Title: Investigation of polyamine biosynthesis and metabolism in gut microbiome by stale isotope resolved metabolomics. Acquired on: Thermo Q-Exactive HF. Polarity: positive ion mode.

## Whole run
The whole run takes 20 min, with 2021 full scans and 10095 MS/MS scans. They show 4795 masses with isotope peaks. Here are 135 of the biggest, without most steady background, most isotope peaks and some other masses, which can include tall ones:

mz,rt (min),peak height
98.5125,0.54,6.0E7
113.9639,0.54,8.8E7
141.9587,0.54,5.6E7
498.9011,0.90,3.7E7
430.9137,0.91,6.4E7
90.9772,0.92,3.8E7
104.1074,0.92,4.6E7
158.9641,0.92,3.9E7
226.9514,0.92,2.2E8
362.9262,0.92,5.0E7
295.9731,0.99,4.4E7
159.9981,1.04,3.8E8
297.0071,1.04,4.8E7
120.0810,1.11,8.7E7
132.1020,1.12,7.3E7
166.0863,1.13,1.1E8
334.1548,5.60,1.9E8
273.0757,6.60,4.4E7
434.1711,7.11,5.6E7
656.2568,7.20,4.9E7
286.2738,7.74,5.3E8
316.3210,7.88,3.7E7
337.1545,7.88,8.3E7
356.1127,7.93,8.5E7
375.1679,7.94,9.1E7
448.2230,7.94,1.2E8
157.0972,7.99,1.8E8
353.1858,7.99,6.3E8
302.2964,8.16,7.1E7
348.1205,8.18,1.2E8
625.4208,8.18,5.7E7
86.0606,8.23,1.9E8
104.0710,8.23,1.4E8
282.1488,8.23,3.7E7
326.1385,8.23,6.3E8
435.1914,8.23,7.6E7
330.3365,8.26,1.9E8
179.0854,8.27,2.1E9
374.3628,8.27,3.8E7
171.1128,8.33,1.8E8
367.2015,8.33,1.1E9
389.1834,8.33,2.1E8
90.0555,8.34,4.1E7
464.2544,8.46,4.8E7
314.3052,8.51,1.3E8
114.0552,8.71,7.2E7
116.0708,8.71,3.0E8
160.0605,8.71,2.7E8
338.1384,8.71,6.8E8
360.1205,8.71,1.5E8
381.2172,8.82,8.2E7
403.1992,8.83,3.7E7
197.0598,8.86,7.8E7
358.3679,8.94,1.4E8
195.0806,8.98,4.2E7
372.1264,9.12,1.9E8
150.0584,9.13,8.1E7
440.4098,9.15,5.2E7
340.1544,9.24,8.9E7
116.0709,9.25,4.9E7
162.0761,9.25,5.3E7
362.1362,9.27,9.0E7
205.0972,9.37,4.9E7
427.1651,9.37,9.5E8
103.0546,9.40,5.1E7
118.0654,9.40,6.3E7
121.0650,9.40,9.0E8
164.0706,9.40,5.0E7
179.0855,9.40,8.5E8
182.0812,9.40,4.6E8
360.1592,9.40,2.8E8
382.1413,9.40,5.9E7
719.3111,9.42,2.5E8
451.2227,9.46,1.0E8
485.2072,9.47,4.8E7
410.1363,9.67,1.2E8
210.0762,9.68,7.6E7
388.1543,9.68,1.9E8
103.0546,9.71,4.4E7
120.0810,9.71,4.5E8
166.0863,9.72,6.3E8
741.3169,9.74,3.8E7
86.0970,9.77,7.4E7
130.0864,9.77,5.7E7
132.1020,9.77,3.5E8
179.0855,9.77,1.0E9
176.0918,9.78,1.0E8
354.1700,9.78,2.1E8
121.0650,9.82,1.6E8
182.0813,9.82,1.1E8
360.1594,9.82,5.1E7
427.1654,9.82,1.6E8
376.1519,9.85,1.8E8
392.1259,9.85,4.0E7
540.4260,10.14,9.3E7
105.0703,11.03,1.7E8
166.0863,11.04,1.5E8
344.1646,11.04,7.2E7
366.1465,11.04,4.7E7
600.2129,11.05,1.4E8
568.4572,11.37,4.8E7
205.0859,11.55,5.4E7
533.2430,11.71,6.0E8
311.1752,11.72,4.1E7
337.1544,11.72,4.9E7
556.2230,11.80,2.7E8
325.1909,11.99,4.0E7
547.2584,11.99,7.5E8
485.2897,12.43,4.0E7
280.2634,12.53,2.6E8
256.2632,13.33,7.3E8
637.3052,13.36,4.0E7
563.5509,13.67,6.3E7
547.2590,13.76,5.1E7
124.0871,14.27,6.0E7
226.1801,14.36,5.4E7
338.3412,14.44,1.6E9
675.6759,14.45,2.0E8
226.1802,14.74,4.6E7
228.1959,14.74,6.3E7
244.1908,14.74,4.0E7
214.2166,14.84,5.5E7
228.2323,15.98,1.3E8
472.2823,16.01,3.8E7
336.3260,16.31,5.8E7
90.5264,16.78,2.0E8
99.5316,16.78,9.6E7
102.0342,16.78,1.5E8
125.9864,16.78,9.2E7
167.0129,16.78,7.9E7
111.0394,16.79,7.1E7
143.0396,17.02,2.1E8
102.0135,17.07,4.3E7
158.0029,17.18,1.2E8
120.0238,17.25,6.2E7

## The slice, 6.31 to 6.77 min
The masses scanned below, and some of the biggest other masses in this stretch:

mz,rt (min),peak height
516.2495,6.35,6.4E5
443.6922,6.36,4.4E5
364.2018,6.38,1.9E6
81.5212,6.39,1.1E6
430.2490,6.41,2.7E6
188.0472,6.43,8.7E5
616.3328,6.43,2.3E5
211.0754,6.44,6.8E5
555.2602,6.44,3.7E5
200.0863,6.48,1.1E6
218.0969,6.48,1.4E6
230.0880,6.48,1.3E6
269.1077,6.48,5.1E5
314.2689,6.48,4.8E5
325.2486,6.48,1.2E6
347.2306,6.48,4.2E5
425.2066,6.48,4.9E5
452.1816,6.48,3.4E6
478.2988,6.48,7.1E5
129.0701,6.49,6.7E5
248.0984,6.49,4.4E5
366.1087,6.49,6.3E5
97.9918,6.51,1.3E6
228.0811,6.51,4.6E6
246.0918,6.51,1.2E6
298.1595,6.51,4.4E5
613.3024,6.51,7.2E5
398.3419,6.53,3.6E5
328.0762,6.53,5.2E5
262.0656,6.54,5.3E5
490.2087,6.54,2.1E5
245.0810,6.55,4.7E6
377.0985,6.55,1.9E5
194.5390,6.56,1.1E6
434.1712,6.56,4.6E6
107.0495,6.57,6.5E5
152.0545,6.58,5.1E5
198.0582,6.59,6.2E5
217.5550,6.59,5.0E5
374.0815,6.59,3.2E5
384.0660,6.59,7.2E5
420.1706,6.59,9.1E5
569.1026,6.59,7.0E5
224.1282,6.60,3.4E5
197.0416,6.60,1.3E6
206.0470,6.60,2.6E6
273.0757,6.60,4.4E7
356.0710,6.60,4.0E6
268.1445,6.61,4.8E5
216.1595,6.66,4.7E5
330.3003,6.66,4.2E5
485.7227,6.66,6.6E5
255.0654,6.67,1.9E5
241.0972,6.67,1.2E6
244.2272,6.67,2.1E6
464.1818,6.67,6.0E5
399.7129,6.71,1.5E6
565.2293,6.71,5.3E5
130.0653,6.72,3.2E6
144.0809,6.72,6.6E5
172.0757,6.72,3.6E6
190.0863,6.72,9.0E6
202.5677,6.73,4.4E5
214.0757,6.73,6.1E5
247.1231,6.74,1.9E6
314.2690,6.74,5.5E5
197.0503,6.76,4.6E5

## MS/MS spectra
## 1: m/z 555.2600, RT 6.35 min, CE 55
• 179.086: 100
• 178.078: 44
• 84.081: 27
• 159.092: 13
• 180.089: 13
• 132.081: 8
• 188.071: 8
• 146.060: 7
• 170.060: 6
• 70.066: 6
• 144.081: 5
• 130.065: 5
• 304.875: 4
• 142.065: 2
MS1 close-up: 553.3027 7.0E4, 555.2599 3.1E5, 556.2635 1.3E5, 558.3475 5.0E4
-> Ion formula probably C32H35N4O5+.
Fragment ions:
- 188.071 = C11H10NO2+
- 179.086 = C14H11+
- 178.078 = C14H10+•
- 170.060 = C11H8NO+
- 159.092 = C10H11N2+
- 146.060 = C9H8NO+
- 144.081 = C10H10N+
- 132.081 = C9H10N+
- 130.065 = C9H8N+
- 84.081 = C5H10N+
- 70.066 = C4H8N+

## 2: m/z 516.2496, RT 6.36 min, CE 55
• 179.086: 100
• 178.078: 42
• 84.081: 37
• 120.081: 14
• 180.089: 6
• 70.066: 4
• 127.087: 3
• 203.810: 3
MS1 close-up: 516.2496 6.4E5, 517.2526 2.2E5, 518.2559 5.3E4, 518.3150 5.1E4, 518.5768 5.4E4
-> Tentatively CNCCCC(NC(=O)C(Cc1ccccc1)NC(=O)OCC1c2ccccc2-c2ccccc21)C(=O)O or a related isomer (C30H33N3O5, [M+H]+).
Fragment ions:
- 179.086 = C14H11+
- 178.078 = C14H10+•
- 120.081 = C8H10N+
- 84.081 = C5H10N+

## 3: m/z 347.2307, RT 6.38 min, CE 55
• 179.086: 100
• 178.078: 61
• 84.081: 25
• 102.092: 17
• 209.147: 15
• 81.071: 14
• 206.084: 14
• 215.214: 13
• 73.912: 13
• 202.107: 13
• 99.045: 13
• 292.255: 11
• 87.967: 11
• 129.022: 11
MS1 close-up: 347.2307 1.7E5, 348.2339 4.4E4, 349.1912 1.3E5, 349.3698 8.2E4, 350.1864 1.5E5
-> By mass alone: 102.092 C5H12NO+, 99.045 C5H7O2+, 84.081 C5H10N+, 81.071 C6H9+. Commonly read as 84.081 (lysine or pipecolate immonium), though other structures fit. No formula scored well. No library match.

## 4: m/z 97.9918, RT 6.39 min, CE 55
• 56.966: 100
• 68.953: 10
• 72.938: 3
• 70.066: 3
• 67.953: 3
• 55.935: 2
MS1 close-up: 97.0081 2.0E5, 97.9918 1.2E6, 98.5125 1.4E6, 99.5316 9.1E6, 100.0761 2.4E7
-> Likely inorganic or metal-containing ion. The spectrum may be mixed.

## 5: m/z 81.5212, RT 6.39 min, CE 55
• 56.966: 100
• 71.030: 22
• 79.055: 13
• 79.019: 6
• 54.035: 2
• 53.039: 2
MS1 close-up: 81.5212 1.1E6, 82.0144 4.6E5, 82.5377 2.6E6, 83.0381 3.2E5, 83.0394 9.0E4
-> No formula scored well. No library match.

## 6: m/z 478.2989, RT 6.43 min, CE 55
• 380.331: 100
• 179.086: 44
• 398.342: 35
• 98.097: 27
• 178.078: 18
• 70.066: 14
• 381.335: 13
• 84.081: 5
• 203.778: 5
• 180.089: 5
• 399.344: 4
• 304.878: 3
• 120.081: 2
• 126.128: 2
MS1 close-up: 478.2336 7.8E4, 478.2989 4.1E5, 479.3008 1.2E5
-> Ion formula probably C27H44NO4S+.

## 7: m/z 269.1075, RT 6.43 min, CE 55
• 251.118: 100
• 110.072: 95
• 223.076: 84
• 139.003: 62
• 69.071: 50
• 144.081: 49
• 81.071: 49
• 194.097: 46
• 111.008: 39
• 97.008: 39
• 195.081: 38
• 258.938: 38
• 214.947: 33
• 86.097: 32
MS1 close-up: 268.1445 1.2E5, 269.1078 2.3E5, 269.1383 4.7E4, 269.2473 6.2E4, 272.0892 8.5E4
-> By mass alone: 110.072 C5H8N3+, 86.097 C5H12N+, 81.071 C6H9+, 69.071 C5H9+. Commonly read as 110.072 (histidine immonium), 86.097 (leucine or isoleucine immonium), though other structures fit. No formula scored well. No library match.

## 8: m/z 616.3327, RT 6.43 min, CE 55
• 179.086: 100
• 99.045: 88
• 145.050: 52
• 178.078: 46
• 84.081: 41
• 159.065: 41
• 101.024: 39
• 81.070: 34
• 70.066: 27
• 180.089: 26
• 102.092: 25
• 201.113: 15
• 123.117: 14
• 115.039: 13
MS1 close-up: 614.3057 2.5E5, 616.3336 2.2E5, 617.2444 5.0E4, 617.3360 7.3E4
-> By mass alone: 123.117 C9H15+, 115.039 C5H7O3+, 102.092 C5H12NO+, 101.024 C4H5O3+, 99.045 C5H7O2+, 84.081 C5H10N+, 81.070 C6H9+, 70.066 C4H8N+. Commonly read as 84.081 (lysine or pipecolate immonium), 70.066 (proline immonium), though other structures fit. No formula scored well. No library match.

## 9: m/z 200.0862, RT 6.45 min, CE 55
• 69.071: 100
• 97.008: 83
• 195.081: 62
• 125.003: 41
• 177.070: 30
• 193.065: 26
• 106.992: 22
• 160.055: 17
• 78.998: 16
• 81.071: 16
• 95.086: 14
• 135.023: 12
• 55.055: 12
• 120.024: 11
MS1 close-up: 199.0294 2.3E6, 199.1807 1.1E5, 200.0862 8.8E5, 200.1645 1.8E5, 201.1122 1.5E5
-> By mass alone: 95.086 C7H11+, 81.071 C6H9+, 69.071 C5H9+. No formula scored well. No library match.

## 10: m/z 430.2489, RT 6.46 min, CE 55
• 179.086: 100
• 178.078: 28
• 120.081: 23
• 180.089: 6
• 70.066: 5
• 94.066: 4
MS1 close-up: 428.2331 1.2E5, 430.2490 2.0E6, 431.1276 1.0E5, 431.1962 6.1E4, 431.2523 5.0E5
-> By mass alone: 120.081 C8H10N+. Commonly read as 120.081 (phenylalanine immonium), though other structures fit. No formula scored well. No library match.

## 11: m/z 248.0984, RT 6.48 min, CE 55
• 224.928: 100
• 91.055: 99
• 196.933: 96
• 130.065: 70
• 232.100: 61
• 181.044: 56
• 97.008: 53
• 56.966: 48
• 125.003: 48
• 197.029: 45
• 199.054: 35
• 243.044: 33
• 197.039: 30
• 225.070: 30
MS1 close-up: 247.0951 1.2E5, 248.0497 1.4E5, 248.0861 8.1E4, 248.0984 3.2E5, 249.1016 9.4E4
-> No formula scored well. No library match.

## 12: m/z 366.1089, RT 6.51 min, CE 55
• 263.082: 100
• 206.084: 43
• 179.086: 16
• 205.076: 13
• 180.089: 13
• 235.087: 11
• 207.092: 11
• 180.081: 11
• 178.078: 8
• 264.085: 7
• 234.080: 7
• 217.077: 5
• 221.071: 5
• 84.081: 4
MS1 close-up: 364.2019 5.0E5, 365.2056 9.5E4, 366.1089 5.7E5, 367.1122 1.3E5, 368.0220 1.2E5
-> Likely formula C19H15N3O5 ([M+H]+, ion C19H16N3O5+).
Chance of each structure for C19H15N3O5 [M+H]+:
- O=C(O)CNC(=O)c1cc2c([nH]c3ccccc32)c(-c2ccc(CO)o2)n1 (in silico), p=0.15
- something else, p=0.85
Fragment ions:
- 263.082 = C16H11N2O2+
- 235.087 = C15H11N2O+
- 221.071 = C14H9N2O+
- 217.077 = C15H9N2+
- 207.092 = C14H11N2+
- 206.084 = C14H10N2+•
- 205.076 = C14H9N2+
- 180.081 = C13H10N+
- 179.086 = C14H11+

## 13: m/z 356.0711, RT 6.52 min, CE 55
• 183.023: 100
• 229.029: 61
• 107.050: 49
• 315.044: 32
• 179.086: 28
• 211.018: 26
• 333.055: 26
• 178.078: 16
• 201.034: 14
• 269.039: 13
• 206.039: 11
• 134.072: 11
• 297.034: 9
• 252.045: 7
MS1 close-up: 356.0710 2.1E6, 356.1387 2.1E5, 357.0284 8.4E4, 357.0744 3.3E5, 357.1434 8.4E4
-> By mass alone: 134.072 C7H8N3+, 107.050 C7H7O+. No formula scored well. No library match.

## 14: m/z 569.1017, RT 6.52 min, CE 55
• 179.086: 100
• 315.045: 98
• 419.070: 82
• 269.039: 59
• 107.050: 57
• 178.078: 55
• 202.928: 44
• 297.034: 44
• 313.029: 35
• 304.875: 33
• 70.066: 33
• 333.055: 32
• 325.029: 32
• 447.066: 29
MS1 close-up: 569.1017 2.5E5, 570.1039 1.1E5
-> By mass alone: 107.050 C7H7O+, 70.066 C4H8N+. Commonly read as 70.066 (proline immonium), though other structures fit. No formula scored well. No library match.

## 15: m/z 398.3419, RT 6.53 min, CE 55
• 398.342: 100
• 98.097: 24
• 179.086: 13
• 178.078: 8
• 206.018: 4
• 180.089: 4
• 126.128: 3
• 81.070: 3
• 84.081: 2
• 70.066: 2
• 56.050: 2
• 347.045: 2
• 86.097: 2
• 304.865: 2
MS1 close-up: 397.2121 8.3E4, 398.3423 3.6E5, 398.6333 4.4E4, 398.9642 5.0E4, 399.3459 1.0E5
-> Likely formula C27H43NO ([M+H]+, ion C27H44NO+). Class: Steroids and steroid derivatives.
Fragment ions:
- 398.342 = C27H44NO+ precursor
- 179.086 = C14H11+
- 126.128 = C8H16N+
- 98.097 = C6H12N+
- 86.097 = C5H12N+
- 84.081 = C5H10N+
- 81.070 = C6H9+
- 70.066 = C4H8N+
- 56.050 = C3H6N+

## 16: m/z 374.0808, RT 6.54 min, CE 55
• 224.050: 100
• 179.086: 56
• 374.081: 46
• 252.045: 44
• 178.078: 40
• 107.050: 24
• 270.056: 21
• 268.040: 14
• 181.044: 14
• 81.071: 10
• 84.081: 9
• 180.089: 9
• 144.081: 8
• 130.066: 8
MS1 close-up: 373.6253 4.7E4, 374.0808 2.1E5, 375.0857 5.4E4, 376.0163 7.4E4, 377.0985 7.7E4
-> Formula candidates: C17H16N3O5S+ 0.84. Top candidate: [M+H]+ of C17H15N3O5S. Under C17H16N3O5S+: assigned product ions: 270.056 C10H12N3O4S+, 268.040 C10H10N3O4S+, 252.045 C10H10N3O3S+, 224.050 C9H10N3O2S+, 181.044 C8H9N2OS+, 144.081 C10H10N+, 130.066 C9H8N+, 107.050 C7H7O+, 84.081 C5H10N+, 81.071 C6H9+. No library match.

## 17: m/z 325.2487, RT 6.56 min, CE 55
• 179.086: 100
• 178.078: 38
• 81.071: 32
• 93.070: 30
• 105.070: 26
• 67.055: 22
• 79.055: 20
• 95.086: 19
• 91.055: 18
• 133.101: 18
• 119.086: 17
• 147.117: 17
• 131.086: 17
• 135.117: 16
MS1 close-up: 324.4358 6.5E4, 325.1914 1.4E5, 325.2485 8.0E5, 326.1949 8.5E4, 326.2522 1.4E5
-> Ion formula probably C18H33N2O3+. The call may need more than this one scan.
Fragment ions:
- 147.117 = C11H15+
- 135.117 = C10H15+
- 133.101 = C10H13+
- 131.086 = C10H11+
- 119.086 = C9H11+
- 105.070 = C8H9+
- 95.086 = C7H11+
- 93.070 = C7H9+
- 91.055 = C7H7+
- 81.071 = C6H9+
- 79.055 = C6H7+
- 67.055 = C5H7+

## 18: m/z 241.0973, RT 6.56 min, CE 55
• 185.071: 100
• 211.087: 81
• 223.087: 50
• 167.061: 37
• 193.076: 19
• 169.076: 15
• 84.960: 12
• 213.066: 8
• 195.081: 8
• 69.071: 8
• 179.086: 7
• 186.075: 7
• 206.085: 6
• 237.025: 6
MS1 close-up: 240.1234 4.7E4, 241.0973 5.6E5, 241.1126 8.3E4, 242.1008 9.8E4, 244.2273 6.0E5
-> Likely formula C14H12N2O2 ([M+H]+, ion C14H13N2O2+).
Chance of each structure for C14H12N2O2 [M+H]+:
- 3-hydroxy-1-(9H-pyrido[3,4-b]indol-1-yl)propan-1-one, O=C(CCO)c1nccc2c1[nH]c1ccccc12 (in silico), p=0.18
- something else, p=0.82
Fragment ions:
- 223.087 = C14H11N2O+ loss of H2O
- 213.066 = C12H9N2O2+ loss of C2H4
- 211.087 = C13H11N2O+ loss of CH2O
- 193.076 = C13H9N2+ loss of CH4O2
- 185.071 = C11H9N2O+ loss of C3H4O
- 169.076 = C11H9N2+ loss of C3H4O2
- 167.061 = C11H7N2+ loss of C3H6O2

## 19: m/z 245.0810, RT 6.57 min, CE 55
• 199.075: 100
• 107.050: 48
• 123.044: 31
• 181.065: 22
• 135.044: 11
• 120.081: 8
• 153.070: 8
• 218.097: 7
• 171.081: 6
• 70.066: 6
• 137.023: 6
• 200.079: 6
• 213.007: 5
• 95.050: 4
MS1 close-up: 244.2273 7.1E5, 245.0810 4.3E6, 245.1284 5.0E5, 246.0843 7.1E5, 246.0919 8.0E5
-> Likely formula C14H12O4 ([M+H]+, ion C14H13O4+). Class: Stilbenes.
Chance of each structure for C14H12O4 [M+H]+:
- O=C(Cc1ccc(O)cc1)c1ccc(O)cc1O, p=0.38
- something else, p=0.62
Fragment ions:
- 199.075 = C13H11O2+ loss of CH2O2
- 181.065 = C13H9O+ loss of CH2O2 + H2O
- 171.081 = C12H11O+ loss of C2H2O3
- 153.070 = C12H9+ loss of C2H4O4
- 137.023 = C7H5O3+
- 135.044 = C8H7O2+
- 123.044 = C7H7O2+
- 107.050 = C7H7O+
- 95.050 = C6H7O+

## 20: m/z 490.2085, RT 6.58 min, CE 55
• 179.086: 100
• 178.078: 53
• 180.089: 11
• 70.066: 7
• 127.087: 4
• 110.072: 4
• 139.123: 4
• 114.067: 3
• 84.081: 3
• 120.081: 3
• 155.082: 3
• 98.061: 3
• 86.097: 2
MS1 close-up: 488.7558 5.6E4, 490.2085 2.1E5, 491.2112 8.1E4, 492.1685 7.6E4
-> No formula scored well. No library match.

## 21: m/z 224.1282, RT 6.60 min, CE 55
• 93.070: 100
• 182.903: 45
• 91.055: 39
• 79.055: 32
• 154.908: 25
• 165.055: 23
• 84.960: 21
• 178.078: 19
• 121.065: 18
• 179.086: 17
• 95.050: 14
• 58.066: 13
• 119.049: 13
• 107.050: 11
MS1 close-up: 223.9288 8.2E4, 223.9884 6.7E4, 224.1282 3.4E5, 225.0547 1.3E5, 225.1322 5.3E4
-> Ion formula C12H18NO3+; adduct and structure open.
Fragment ions:
- 165.055 = C9H9O3+ loss of C3H9N
- 121.065 = C8H9O+
- 119.049 = C8H7O+
- 107.050 = C7H7O+
- 95.050 = C6H7O+
- 93.070 = C7H9+
- 91.055 = C7H7+
- 79.055 = C6H7+
- 58.066 = C3H8N+

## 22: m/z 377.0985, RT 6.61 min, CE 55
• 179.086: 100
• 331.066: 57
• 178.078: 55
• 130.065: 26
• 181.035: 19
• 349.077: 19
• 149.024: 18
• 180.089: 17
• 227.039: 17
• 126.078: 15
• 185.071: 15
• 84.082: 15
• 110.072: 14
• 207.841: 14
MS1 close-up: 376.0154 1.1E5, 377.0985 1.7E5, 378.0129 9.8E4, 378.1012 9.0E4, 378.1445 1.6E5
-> By mass alone: 130.065 C9H8N+, 110.072 C5H8N3+, 84.082 C5H10N+. Commonly read as 130.065 (indole methylene), though other structures fit. No formula scored well. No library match.

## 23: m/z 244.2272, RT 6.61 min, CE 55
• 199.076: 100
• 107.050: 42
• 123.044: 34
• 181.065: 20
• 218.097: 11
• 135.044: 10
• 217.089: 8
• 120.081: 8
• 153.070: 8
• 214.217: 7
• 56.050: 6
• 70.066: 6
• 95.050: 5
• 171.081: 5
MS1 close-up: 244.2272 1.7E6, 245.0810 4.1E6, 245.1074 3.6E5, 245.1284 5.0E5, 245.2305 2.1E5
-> Ion formula C14H30NO2+; adduct and structure open. Much of the strong signal is not assigned to this ion.

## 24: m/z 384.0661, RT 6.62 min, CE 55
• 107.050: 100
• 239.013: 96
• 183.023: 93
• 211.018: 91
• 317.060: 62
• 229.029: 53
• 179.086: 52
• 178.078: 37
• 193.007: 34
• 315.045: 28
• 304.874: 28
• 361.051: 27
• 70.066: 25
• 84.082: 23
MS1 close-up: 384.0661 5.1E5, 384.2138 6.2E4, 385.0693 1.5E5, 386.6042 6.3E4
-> By mass alone: 107.050 C7H7O+, 84.082 C5H10N+. Commonly read as 84.082 (lysine or pipecolate immonium), though other structures fit. Formula candidates: C15H15FN3O6S+ 0.16. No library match.

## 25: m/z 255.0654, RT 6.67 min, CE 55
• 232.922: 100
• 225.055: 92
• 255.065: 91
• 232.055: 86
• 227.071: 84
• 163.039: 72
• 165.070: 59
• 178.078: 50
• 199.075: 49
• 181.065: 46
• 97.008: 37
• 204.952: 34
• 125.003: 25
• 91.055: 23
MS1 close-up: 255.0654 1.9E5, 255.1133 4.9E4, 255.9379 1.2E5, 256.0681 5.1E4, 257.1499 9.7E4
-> Ion formula C15H11O4+; adduct and structure open.

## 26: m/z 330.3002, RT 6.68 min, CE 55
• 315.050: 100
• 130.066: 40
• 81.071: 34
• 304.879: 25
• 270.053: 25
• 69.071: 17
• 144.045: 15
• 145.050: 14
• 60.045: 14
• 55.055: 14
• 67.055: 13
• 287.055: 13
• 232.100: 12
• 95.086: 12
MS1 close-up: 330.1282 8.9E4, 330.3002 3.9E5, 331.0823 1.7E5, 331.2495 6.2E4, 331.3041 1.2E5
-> Ion formula probably C19H40NO3+. This scan alone may not settle the call. Much of the strong signal is not assigned to this ion.

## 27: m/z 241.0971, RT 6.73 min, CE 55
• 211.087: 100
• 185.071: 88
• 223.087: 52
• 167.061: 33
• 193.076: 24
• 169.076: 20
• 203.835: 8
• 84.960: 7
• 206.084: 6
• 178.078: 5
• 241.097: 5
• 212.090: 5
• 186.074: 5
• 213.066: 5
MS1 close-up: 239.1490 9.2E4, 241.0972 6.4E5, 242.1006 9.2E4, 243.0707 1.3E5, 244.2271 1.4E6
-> Likely formula C14H12N2O2 ([M+H]+, ion C14H13N2O2+).
Chance of each structure for C14H12N2O2 [M+H]+:
- 3-hydroxy-1-(9H-pyrido[3,4-b]indol-1-yl)propan-1-one, O=C(CCO)c1nccc2c1[nH]c1ccccc12 (in silico), p=0.18
- something else, p=0.82
Fragment ions:
- 241.097 = C14H13N2O2+ precursor
- 223.087 = C14H11N2O+ loss of H2O
- 211.087 = C13H11N2O+ loss of CH2O
- 193.076 = C13H9N2+ loss of CH4O2
- 185.071 = C11H9N2O+ loss of C3H4O
- 169.076 = C11H9N2+ loss of C3H4O2
- 167.061 = C11H7N2+ loss of C3H6O2

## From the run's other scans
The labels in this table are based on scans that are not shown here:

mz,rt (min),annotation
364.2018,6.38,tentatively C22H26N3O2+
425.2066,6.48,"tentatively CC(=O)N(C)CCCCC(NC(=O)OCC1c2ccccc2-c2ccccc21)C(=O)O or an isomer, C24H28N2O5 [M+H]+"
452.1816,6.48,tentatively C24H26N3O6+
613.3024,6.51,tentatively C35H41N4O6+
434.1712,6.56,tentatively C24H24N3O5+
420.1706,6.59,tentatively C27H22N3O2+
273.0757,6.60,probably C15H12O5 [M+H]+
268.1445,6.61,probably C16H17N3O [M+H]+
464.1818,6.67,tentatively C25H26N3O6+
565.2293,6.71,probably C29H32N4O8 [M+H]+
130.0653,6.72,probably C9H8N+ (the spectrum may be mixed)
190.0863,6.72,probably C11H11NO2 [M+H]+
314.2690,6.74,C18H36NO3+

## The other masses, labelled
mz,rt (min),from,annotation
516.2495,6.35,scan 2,"tentatively CNCCCC(NC(=O)C(Cc1ccccc1)NC(=O)OCC1c2ccccc2-c2ccccc21)C(=O)O or an isomer, C30H33N3O5 [M+H]+"
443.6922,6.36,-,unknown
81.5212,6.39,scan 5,unknown
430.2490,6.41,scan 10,unknown
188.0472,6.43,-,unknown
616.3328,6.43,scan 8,unknown
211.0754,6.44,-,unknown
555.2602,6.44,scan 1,tentatively C32H35N4O5+
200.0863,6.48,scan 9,unknown
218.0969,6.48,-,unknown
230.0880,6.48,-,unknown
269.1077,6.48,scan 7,unknown
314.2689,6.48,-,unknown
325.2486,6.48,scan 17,tentatively C18H33N2O3+
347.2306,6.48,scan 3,unknown
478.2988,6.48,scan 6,tentatively C27H44NO4S+
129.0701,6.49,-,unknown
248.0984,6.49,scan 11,unknown
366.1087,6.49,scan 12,probably C19H15N3O5 [M+H]+
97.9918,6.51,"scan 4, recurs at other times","probably an inorganic or metal-containing ion (perhaps background, or a peak's tail)"
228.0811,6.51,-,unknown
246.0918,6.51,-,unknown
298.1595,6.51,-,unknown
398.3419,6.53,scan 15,probably C27H43NO [M+H]+
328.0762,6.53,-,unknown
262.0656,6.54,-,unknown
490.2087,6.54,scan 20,unknown
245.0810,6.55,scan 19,probably C14H12O4 [M+H]+
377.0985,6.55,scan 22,unknown
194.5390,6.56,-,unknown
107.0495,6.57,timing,probably an in-source fragment of the molecule that gives 245.0810 (C14H12O4)
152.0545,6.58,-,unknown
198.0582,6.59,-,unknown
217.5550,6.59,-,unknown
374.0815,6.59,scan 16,unknown
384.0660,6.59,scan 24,unknown
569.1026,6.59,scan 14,unknown
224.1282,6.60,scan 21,C12H18NO3+
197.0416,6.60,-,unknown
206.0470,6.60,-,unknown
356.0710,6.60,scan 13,unknown
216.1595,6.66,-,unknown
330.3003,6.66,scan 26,tentatively C19H40NO3+ (the spectrum may be mixed)
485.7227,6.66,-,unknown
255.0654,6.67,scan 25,probably C15H11O4+
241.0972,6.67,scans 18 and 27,probably C14H12N2O2 [M+H]+
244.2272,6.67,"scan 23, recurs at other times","probably C14H30NO2+ (the spectrum may be mixed) (perhaps background, or a peak's tail)"
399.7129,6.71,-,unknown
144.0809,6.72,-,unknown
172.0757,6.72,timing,probably [M+H-H2O]+ of the molecule that gives 190.0863 (C11H11NO2)
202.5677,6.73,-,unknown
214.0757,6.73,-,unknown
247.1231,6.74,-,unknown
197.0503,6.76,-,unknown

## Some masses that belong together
- At 6.55 min, 2 masses probably come from one molecule, C14H12O4: 245.0810 [M+H]+ and 107.0495 fragment.
- At 6.72 min, 2 masses probably come from one molecule, C11H11NO2: 190.0863 [M+H]+ and 172.0757 [M+H-H2O]+.